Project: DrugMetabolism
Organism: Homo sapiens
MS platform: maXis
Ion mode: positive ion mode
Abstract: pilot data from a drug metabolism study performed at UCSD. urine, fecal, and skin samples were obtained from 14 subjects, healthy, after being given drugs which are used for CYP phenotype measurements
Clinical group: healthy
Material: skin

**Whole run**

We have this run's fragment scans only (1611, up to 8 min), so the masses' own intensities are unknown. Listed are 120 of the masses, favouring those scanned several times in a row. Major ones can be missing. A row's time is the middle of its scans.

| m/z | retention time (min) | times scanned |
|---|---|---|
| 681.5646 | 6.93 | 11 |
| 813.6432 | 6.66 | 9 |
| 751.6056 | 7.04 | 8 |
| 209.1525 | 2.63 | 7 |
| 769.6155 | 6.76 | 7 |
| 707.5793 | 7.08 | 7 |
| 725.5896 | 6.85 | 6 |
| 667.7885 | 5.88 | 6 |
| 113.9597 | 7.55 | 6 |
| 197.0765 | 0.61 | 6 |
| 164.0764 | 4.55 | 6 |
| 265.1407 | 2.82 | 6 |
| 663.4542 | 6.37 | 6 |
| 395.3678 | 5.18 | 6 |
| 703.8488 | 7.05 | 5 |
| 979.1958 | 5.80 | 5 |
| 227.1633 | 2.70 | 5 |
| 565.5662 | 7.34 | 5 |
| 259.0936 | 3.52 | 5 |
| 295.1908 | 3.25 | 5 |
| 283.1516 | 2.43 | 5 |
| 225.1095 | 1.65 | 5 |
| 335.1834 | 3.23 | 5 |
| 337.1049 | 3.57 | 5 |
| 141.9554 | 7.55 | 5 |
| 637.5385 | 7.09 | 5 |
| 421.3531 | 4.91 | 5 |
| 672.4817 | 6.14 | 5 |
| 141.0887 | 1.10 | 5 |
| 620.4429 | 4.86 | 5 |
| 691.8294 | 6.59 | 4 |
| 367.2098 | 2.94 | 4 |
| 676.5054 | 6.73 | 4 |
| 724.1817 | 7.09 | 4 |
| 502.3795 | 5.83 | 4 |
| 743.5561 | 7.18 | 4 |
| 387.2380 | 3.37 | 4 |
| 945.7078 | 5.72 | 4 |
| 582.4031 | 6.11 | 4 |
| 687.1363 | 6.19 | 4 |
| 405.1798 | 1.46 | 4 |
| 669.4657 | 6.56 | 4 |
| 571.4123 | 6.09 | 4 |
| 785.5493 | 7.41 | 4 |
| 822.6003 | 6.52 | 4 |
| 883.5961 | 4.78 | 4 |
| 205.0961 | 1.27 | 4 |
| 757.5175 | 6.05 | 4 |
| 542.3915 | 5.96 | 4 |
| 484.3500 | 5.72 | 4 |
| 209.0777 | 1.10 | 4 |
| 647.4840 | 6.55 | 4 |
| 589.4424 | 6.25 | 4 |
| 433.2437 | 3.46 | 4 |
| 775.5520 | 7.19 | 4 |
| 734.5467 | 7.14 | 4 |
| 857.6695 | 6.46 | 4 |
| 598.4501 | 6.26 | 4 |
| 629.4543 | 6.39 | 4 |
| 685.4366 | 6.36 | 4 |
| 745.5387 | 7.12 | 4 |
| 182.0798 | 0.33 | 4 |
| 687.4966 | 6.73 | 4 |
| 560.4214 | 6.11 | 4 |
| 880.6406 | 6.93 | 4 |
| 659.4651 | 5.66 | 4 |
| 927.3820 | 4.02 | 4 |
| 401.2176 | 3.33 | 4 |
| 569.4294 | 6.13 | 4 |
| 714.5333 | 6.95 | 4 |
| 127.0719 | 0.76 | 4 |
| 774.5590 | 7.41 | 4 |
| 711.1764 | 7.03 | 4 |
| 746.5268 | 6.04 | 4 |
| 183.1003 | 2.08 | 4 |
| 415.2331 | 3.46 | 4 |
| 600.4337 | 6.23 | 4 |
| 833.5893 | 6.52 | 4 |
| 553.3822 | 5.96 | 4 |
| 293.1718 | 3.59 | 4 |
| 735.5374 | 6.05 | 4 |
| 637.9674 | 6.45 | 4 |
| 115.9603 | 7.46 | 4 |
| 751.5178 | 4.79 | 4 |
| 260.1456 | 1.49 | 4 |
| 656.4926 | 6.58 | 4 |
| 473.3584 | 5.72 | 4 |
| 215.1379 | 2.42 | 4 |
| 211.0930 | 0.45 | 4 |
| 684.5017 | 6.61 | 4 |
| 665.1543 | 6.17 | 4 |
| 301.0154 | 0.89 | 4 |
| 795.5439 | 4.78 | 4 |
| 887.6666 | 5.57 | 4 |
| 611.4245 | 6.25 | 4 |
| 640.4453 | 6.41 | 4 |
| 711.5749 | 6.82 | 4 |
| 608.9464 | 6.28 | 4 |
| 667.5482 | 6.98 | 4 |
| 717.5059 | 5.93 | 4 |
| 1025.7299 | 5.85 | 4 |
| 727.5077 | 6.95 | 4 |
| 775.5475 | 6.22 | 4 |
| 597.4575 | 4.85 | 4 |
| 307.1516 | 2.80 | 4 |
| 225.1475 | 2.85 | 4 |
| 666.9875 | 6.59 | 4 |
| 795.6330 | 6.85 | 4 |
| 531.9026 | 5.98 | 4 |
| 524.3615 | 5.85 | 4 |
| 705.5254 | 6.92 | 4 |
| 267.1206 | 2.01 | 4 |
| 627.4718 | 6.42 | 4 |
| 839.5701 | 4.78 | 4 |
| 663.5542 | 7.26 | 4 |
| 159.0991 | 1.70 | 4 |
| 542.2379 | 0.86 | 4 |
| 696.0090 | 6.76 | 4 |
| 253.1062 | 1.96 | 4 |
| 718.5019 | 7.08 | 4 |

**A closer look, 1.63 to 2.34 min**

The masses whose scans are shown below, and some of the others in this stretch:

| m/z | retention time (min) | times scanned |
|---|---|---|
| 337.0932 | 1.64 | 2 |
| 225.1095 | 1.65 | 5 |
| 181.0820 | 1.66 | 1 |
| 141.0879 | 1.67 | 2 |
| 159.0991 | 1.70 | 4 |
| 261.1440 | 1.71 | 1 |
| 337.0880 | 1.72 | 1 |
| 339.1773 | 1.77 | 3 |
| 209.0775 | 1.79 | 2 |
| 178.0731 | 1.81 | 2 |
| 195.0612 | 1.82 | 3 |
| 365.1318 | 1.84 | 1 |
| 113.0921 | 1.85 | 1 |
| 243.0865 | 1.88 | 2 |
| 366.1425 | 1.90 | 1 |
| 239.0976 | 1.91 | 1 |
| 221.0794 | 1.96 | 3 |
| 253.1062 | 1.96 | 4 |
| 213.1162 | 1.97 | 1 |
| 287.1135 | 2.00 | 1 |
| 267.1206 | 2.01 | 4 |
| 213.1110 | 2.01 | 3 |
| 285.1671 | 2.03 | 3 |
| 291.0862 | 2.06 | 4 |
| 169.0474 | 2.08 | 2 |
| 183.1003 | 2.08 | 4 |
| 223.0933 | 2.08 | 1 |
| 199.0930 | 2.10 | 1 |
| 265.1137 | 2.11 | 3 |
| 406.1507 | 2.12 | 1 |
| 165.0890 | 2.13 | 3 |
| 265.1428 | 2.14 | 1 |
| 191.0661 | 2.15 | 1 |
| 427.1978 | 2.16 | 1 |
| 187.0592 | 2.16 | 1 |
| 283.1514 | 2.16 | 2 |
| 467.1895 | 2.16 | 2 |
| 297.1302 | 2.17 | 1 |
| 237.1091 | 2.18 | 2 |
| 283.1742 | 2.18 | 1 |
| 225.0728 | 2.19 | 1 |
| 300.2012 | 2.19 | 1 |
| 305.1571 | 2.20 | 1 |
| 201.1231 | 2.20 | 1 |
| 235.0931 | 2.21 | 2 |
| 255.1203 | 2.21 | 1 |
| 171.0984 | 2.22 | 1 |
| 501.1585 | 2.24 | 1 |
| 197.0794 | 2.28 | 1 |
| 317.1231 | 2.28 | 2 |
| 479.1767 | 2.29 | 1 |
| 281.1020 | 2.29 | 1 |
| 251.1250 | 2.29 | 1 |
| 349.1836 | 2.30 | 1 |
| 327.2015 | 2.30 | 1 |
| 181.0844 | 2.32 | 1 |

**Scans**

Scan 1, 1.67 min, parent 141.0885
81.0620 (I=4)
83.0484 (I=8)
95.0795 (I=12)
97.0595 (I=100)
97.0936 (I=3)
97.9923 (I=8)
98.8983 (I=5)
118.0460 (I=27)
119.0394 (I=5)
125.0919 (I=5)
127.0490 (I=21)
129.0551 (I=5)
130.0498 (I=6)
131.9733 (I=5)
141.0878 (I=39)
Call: Best ion formula, uncertain: C6H14NaO2+. A better scan would help confirm this. Much of the strong signal is not assigned to this ion.

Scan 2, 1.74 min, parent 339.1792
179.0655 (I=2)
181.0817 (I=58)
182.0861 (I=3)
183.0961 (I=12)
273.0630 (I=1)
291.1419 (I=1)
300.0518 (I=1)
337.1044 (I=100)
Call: Best ion formula, uncertain: C16H28NaO6+. Much of the strong signal is not assigned to this ion.

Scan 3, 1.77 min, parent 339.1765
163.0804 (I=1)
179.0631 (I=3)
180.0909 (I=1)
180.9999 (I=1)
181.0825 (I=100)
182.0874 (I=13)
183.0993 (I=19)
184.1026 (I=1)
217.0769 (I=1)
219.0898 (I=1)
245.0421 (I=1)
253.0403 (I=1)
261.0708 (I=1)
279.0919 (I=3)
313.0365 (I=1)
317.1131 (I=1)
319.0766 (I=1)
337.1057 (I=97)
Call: Best ion formula, uncertain: C16H28NaO6+. Confidence 0.52.
Peaks:
- 181.0825 C8H14NaO3+

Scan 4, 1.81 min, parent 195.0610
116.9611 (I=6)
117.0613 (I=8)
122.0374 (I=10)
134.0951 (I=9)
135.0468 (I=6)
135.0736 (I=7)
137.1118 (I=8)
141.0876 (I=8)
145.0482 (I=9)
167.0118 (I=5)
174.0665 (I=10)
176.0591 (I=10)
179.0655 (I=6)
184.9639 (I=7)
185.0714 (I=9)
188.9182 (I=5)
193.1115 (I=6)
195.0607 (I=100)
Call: Best ion formula, uncertain: C8H12NaO4+. A better scan would help confirm this.

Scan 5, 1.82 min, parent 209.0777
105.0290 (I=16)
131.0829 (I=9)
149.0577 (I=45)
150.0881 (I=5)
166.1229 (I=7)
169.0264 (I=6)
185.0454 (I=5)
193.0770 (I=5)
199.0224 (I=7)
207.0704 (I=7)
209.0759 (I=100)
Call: Best ion formula, uncertain: C9H14NaO4+. A better scan would help confirm this. Confidence 0.79.
Peaks:
- 149.0577 C7H10NaO2+ (loss of C2H4O2)
- 105.0290 C5H6NaO+

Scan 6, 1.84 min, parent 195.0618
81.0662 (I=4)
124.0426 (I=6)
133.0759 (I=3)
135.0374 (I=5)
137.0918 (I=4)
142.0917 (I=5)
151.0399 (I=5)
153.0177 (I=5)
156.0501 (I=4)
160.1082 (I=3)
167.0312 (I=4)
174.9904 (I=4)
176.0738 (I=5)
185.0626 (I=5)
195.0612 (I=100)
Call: Best ion formula, uncertain: C8H12NaO4+. A better scan would help confirm this.

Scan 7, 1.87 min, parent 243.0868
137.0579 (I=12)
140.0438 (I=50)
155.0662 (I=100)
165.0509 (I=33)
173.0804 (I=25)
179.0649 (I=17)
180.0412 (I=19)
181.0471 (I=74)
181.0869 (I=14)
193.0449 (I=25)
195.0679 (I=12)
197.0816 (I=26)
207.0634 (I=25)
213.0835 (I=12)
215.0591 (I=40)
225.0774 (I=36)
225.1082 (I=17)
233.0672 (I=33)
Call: Likely formula C11H14O6 ([M+H]+, ion C11H15O6+). Much of the strong signal is not assigned to this ion.

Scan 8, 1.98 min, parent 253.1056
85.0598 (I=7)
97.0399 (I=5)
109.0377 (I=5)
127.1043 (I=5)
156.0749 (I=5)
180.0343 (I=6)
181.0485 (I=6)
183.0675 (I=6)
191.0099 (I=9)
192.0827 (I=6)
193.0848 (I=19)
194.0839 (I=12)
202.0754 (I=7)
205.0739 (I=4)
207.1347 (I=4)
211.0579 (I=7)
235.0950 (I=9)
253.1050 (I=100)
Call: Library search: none. Formula: undetermined. Neutral losses: H2O to 235.0950, C3H6 to 211.0579, C2H4O2 to 193.0848. Low-mass fragments fit 97.0399 C4H5N2O+.

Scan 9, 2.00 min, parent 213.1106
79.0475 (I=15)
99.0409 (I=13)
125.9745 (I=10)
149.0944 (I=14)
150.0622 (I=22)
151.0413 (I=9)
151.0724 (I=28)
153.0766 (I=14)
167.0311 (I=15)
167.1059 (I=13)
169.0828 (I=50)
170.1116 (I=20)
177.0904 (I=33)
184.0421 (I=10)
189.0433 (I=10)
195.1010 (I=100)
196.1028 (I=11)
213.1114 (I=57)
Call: Best ion formula, uncertain: C11H17O4+.

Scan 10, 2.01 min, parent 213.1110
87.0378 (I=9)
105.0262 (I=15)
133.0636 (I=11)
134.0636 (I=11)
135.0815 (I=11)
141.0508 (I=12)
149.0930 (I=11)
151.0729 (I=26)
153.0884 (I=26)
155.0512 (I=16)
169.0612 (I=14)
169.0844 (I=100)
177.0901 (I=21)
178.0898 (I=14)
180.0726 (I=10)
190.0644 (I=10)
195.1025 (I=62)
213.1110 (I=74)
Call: Best ion formula, uncertain: C11H17O4+. Confidence 0.59.
Peaks:
- 213.1110 C11H17O4+ precursor
- 195.1025 C11H15O3+ (loss of H2O)
- 177.0901 C11H13O2+ (loss of 2 H2O)
- 169.0844 C9H13O3+ (loss of C2H4O)
- 135.0815 C9H11O+ (loss of C2H6O3)
- 133.0636 C9H9O+

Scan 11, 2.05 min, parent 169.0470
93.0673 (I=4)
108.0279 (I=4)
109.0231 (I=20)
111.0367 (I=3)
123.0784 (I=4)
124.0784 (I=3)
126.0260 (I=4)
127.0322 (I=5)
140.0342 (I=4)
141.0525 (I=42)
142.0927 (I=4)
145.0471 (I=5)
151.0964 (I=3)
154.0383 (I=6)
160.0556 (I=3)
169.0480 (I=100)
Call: Best ion formula, uncertain: C6H10NaO4+. A better scan would help confirm this. Confidence 0.72.
Peaks:
- 169.0480 C6H10NaO4+ precursor
- 141.0525 C5H10NaO3+ (loss of CO)

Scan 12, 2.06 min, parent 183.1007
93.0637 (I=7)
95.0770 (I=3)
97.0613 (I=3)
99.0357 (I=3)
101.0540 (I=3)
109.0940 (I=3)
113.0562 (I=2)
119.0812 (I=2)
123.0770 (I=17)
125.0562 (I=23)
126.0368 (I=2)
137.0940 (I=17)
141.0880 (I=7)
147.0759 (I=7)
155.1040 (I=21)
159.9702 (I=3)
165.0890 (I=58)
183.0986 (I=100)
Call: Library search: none. Formula: undetermined. Neutral losses: H2O to 165.0890, CO to 155.1040, CH2O2 to 137.0940.

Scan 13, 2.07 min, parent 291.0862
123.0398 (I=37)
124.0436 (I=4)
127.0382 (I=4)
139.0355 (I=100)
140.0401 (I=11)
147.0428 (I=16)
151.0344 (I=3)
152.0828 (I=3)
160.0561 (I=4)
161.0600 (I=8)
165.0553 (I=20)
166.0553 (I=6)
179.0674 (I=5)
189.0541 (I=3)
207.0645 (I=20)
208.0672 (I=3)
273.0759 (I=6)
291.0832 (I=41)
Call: Ion formula C15H15O6+; adduct and structure open. A better scan would help confirm this. Much of the strong signal is not assigned to this ion.

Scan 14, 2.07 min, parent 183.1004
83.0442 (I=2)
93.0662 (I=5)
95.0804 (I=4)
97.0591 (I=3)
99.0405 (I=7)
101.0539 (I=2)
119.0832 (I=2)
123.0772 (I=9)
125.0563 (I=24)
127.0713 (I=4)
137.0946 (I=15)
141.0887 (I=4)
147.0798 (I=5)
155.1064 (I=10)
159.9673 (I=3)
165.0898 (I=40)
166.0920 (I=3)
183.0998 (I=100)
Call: Best ion formula, uncertain: C10H15O3+. Confidence 0.81.
Peaks:
- 183.0998 C10H15O3+ precursor
- 165.0898 C10H13O2+ (loss of H2O)
- 155.1064 C9H15O2+ (loss of CO)
- 147.0798 C10H11O+ (loss of 2 H2O)
- 141.0887 C8H13O2+ (loss of C2H2O)
- 137.0946 C9H13O+ (loss of CH2O2)

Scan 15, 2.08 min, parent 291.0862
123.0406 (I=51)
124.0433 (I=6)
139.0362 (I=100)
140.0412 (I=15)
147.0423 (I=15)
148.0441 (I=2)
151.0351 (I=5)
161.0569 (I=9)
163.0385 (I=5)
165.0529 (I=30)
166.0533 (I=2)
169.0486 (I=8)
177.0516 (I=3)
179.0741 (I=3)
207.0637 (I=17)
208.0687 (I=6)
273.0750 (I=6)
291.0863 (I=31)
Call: Ion formula C15H15O6+; adduct and structure open. A better scan would help confirm this. Much of the strong signal is not assigned to this ion.

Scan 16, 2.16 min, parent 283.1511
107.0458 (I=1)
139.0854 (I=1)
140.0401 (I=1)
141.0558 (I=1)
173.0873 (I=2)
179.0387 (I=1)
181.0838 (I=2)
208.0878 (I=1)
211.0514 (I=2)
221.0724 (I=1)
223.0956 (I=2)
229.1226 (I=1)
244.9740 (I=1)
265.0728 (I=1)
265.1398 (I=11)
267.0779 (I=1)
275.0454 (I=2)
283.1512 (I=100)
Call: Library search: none. Formula: undetermined. Neutral losses: H2O to 265.1398.

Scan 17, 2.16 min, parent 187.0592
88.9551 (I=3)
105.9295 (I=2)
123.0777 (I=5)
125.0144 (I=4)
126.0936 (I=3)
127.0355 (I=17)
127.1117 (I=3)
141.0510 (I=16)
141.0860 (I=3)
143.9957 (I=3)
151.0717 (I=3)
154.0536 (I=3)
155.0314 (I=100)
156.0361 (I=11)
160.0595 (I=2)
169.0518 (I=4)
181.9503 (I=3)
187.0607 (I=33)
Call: Ion formula C8H11O5+; adduct and structure open. A better scan would help confirm this. Much of the strong signal is not assigned to this ion.

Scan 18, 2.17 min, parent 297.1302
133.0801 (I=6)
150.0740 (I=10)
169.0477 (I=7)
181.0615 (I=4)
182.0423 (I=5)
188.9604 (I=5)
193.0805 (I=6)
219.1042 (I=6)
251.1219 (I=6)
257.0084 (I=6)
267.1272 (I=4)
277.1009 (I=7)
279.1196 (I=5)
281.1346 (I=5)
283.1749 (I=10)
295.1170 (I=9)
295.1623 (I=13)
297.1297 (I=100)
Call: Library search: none. Formula: undetermined. Neutral losses: H2O to 279.1196, CH2O2 to 251.1219.

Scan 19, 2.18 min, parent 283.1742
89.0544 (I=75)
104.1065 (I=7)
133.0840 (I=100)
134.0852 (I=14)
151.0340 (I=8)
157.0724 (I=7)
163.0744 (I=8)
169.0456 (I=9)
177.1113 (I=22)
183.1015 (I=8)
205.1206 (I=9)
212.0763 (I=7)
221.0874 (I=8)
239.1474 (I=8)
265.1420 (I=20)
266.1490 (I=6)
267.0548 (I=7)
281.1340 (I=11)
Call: Tentatively Hexaethylene glycol, OCCOCCOCCOCCOCCOCCO (C12H26O7, [M+H]+). Confidence 0.58.
Chance of each structure for C12H26O7 [M+H]+:
- Hexaethylene glycol, OCCOCCOCCOCCOCCOCCO (58%)
- other (42%)
Peaks:
- 239.1474 C10H23O6+ (loss of C2H4O)
- 183.1015 C10H15O3+
- 177.1113 C8H17O4+
- 133.0840 C6H13O3+

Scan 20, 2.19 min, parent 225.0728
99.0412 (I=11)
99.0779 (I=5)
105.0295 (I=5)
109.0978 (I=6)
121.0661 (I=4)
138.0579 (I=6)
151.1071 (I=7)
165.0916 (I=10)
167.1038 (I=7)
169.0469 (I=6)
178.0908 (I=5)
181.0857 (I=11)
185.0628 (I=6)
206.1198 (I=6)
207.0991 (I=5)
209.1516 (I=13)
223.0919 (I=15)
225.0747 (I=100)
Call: Best ion formula, uncertain: C9H14NaO5+. This spectrum alone may not be enough to confirm it.

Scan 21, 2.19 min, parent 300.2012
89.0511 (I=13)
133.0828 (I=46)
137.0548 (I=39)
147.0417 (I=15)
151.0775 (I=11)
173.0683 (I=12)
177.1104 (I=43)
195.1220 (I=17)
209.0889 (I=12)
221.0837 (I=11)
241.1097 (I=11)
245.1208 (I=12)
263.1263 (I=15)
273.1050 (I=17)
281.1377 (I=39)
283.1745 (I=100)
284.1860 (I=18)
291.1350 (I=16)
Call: Comes out with scan 19, and together they fit one molecule, C12H26O7, as [M+H]+ there and [M+NH4]+ here. The ion is then C12H30NO7+.

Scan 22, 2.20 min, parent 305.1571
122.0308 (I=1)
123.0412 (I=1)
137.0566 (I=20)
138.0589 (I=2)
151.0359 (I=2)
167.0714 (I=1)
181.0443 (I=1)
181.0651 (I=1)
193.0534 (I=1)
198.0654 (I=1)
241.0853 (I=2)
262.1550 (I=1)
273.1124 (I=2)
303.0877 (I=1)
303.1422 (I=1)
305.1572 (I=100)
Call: Elutes with scan 19, and together they fit one molecule, C12H26O7, as [M+H]+ there and [M+Na]+ here. Tentatively Hexaethylene glycol, OCCOCCOCCOCCOCCOCCO (C12H26O7, [M+Na]+). This ion alone may not settle the call. Confidence 0.54.

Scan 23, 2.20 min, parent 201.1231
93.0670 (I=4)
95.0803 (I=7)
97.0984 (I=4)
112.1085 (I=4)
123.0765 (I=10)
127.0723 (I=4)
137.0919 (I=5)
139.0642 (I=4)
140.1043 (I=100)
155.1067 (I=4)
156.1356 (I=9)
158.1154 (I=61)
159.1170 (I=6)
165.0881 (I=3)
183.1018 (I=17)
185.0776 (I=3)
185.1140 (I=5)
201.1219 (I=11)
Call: Ion formula C9H17N2O3+; adduct and structure open. A better scan would help confirm this. Much of the strong signal is not assigned to this ion.

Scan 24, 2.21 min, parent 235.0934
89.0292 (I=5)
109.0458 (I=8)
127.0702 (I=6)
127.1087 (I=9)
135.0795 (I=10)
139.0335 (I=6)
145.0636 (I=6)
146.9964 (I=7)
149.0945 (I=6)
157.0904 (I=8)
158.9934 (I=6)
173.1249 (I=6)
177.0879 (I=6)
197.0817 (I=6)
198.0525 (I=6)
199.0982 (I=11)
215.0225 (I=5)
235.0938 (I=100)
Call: Best ion formula, uncertain: C11H16NaO4+. This ion alone may not settle the call.

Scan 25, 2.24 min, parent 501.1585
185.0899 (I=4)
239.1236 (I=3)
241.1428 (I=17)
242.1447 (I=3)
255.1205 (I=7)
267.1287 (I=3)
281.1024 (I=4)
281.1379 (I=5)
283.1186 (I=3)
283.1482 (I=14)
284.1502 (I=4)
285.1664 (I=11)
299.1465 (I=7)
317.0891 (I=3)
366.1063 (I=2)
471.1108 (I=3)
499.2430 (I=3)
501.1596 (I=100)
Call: [M+Na]+ of C20H30O13; a weak lead is Kelampayoside A, COc1cc(OC2OC(COC3OCC(O)(CO)C3O)C(O)C(O)C2O)cc(OC)c1OC or something close to it. A better scan would help confirm this. Confidence 0.53.
Peaks:
- 501.1596 C20H30NaO13+ precursor
- 471.1108 C18H24NaO13+ (loss of C2H6)
- 283.1482 C13H24NaO5+
- 283.1186 C14H19O6+
- 281.1379 C15H21O5+
- 281.1024 C14H17O6+
- 241.1428 C13H21O4+
- 239.1236 C11H20NaO4+

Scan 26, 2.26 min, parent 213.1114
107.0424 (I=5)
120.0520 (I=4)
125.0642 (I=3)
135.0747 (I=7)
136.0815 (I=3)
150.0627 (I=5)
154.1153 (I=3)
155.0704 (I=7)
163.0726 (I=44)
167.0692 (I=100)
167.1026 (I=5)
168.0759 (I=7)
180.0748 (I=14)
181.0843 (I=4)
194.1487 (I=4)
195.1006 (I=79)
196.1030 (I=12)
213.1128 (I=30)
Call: Tentatively 4-(3-hydroxypropyl)-2,6-dimethoxyphenol, COc1cc(CCCO)cc(OC)c1O (C11H16O4, [M+H]+). Confidence 0.55. Class: Phenols.
Chance of each structure for C11H16O4 [M+H]+:
- 4-(3-hydroxypropyl)-2,6-dimethoxyphenol, COc1cc(CCCO)cc(OC)c1O (55%)
- other (45%)
Peaks:
- 213.1128 C11H17O4+ precursor
- 195.1006 C11H15O3+ (loss of H2O)
- 181.0843 C10H13O3+ (loss of CH4O)
- 167.0692 C9H11O3+ (loss of C2H6O)
- 155.0704 C8H11O3+ (loss of C3H6O)

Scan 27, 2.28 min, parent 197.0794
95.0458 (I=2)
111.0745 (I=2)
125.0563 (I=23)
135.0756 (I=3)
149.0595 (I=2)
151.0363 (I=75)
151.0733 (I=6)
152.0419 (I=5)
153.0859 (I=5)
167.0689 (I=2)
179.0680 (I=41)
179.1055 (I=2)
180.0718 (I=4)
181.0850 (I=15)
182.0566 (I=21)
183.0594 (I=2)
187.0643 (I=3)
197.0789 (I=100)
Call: Ion formula C10H13O4+; adduct and structure open. A better scan would help confirm this.

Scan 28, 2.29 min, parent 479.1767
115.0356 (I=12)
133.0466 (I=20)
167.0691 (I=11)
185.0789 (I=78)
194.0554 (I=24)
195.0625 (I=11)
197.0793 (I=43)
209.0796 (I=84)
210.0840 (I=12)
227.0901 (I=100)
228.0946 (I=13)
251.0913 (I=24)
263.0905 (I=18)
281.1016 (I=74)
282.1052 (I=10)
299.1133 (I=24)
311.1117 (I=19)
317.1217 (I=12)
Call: Elutes with scan 25, and together they fit one molecule, C20H30O13, as [M+Na]+ there and [M+H]+ here. Tentative: Kelampayoside A (C20H30O13, [M+H]+), COc1cc(OC2OC(COC3OCC(O)(CO)C3O)C(O)C(O)C2O)cc(OC)c1OC, or a close isomer. The spectrum does not separate it from 2-[(3,4,5-trihydroxyoxan-2-yl)oxymethyl]-6-(3,4,5-trimethoxyphenoxy)oxane-3,4,5-triol (COc1cc(OC2OC(COC3OCC(O)C(O)C3O)C(O)C(O)C2O)cc(OC)c1OC). Belongs to Organic oxygen compounds / Organooxygen compounds.
Peaks:
- 311.1117 C15H19O7+
- 299.1133 C14H19O7+
- 281.1016 C14H17O6+
- 263.0905 C14H15O5+
- 251.0913 C13H15O5+
- 227.0901 C11H15O5+
- 209.0796 C11H13O4+
- 197.0793 C10H13O4+
- 195.0625 C10H11O4+
- 185.0789 C9H13O4+
- 167.0691 C9H11O3+

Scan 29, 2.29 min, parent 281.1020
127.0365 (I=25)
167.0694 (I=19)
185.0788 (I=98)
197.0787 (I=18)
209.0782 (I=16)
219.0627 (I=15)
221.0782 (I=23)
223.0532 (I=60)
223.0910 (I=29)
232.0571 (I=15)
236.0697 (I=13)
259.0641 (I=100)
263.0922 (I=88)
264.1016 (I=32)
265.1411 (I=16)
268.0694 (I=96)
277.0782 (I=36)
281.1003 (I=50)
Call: Ion formula C14H17O6+; adduct and structure open. Possibly formed in the source.

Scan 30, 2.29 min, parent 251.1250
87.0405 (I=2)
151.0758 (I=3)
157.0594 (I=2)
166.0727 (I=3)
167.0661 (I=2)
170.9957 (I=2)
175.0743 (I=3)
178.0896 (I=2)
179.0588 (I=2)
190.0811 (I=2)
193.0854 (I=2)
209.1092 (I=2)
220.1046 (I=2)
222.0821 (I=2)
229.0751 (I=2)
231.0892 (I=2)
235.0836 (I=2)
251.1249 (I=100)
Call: Ion formula C14H19O4+; adduct and structure open. Possibly formed in the source.

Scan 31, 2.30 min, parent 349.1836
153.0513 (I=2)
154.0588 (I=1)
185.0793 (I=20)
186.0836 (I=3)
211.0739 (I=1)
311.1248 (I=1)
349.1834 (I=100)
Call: Tentatively heptaethylene glycol, OCCOCCOCCOCCOCCOCCOCCO (C14H30O8, [M+Na]+). This ion alone may not settle the call. Confidence 0.57.

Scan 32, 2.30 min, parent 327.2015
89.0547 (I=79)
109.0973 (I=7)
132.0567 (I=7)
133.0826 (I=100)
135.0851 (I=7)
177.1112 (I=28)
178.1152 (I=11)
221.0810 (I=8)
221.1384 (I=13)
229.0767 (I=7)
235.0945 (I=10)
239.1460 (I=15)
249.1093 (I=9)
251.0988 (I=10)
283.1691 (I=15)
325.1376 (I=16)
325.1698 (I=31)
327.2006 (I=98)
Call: Comes out with scan 31, and the two masses fit one molecule, C14H30O8, as [M+Na]+ there and [M+H]+ here. The ion is then C14H31O8+.

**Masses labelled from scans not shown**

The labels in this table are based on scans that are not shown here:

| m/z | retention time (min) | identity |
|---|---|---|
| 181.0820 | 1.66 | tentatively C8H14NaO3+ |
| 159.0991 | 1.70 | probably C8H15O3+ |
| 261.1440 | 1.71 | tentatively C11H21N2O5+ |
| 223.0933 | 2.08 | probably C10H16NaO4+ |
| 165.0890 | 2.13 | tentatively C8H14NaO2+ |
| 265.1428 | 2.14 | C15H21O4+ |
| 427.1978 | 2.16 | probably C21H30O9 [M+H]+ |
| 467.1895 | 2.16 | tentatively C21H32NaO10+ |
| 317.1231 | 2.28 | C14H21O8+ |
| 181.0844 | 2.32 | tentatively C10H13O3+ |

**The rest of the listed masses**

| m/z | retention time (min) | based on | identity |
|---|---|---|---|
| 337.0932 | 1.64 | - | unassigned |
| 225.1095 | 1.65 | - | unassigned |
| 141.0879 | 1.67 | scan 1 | tentatively C6H14NaO2+ (the spectrum may be mixed) |
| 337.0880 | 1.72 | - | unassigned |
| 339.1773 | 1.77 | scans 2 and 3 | tentatively C16H28NaO6+ (the spectrum may be mixed) |
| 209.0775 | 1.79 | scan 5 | tentatively C9H14NaO4+ |
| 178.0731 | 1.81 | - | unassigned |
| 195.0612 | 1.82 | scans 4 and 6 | tentatively C8H12NaO4+ |
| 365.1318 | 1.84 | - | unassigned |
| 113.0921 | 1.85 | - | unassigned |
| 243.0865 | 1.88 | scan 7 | probably C11H14O6 [M+H]+ (the spectrum may be mixed) |
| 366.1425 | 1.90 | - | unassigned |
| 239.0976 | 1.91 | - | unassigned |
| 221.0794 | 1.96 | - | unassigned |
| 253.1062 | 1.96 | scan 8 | unassigned |
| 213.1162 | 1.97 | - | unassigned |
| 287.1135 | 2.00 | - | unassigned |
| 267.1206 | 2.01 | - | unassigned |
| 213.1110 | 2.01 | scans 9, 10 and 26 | tentatively 4-(3-hydroxypropyl)-2,6-dimethoxyphenol, C11H16O4 [M+H]+ |
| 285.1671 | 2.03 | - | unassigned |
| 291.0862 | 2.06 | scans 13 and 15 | probably C15H15O6+ (the spectrum may be mixed) |
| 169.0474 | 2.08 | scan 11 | tentatively C6H10NaO4+ |
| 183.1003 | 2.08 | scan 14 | tentatively C10H15O3+ |
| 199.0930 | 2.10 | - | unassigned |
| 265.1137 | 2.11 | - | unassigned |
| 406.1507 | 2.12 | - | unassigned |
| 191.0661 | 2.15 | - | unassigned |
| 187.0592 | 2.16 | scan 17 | probably C8H11O5+ (the spectrum may be mixed) |
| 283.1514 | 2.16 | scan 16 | unassigned |
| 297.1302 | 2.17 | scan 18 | unassigned |
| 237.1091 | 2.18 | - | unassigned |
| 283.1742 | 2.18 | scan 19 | tentatively Hexaethylene glycol, C12H26O7 [M+H]+, usually a lab contaminant |
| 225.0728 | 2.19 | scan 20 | tentatively C9H14NaO5+ |
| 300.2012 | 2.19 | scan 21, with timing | probably [M+NH4]+ of the molecule that gives 283.1742 (tentatively Hexaethylene glycol), usually a lab contaminant |
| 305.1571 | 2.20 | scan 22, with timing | probably [M+Na]+ of the molecule that gives 283.1742 (tentatively Hexaethylene glycol), usually a lab contaminant |
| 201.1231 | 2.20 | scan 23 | probably C9H17N2O3+ (the spectrum may be mixed) |
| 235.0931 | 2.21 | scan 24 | tentatively C11H16NaO4+ |
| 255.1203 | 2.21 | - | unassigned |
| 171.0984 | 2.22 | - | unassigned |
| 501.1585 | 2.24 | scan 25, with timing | probably [M+Na]+ of the molecule that gives 479.1767 (tentatively Kelampayoside A or an isomer) |
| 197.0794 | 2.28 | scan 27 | probably C10H13O4+ |
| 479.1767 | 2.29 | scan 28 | tentatively Kelampayoside A or an isomer, C20H30O13 [M+H]+ |
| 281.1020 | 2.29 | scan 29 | probably C14H17O6+ |
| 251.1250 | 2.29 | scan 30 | probably C14H19O4+ |
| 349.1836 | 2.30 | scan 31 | tentatively heptaethylene glycol, C14H30O8 [M+Na]+, usually a lab contaminant |
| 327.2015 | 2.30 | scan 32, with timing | probably [M+H]+ of the molecule that gives 349.1836 (tentatively heptaethylene glycol), usually a lab contaminant |

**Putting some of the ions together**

- At 2.18 min, 3 masses probably come from one molecule, tentatively Hexaethylene glycol (C12H26O7), usually a lab contaminant: 283.1742 [M+H]+, 305.1571 [M+Na]+ and 300.2012 [M+NH4]+.
- At 2.29 min, 2 masses probably come from one molecule, tentatively Kelampayoside A or an isomer (C20H30O13): 479.1767 [M+H]+ and 501.1585 [M+Na]+.
- At 2.30 min, 2 masses probably come from one molecule, tentatively heptaethylene glycol (C14H30O8), usually a lab contaminant: 349.1836 [M+Na]+ and 327.2015 [M+H]+.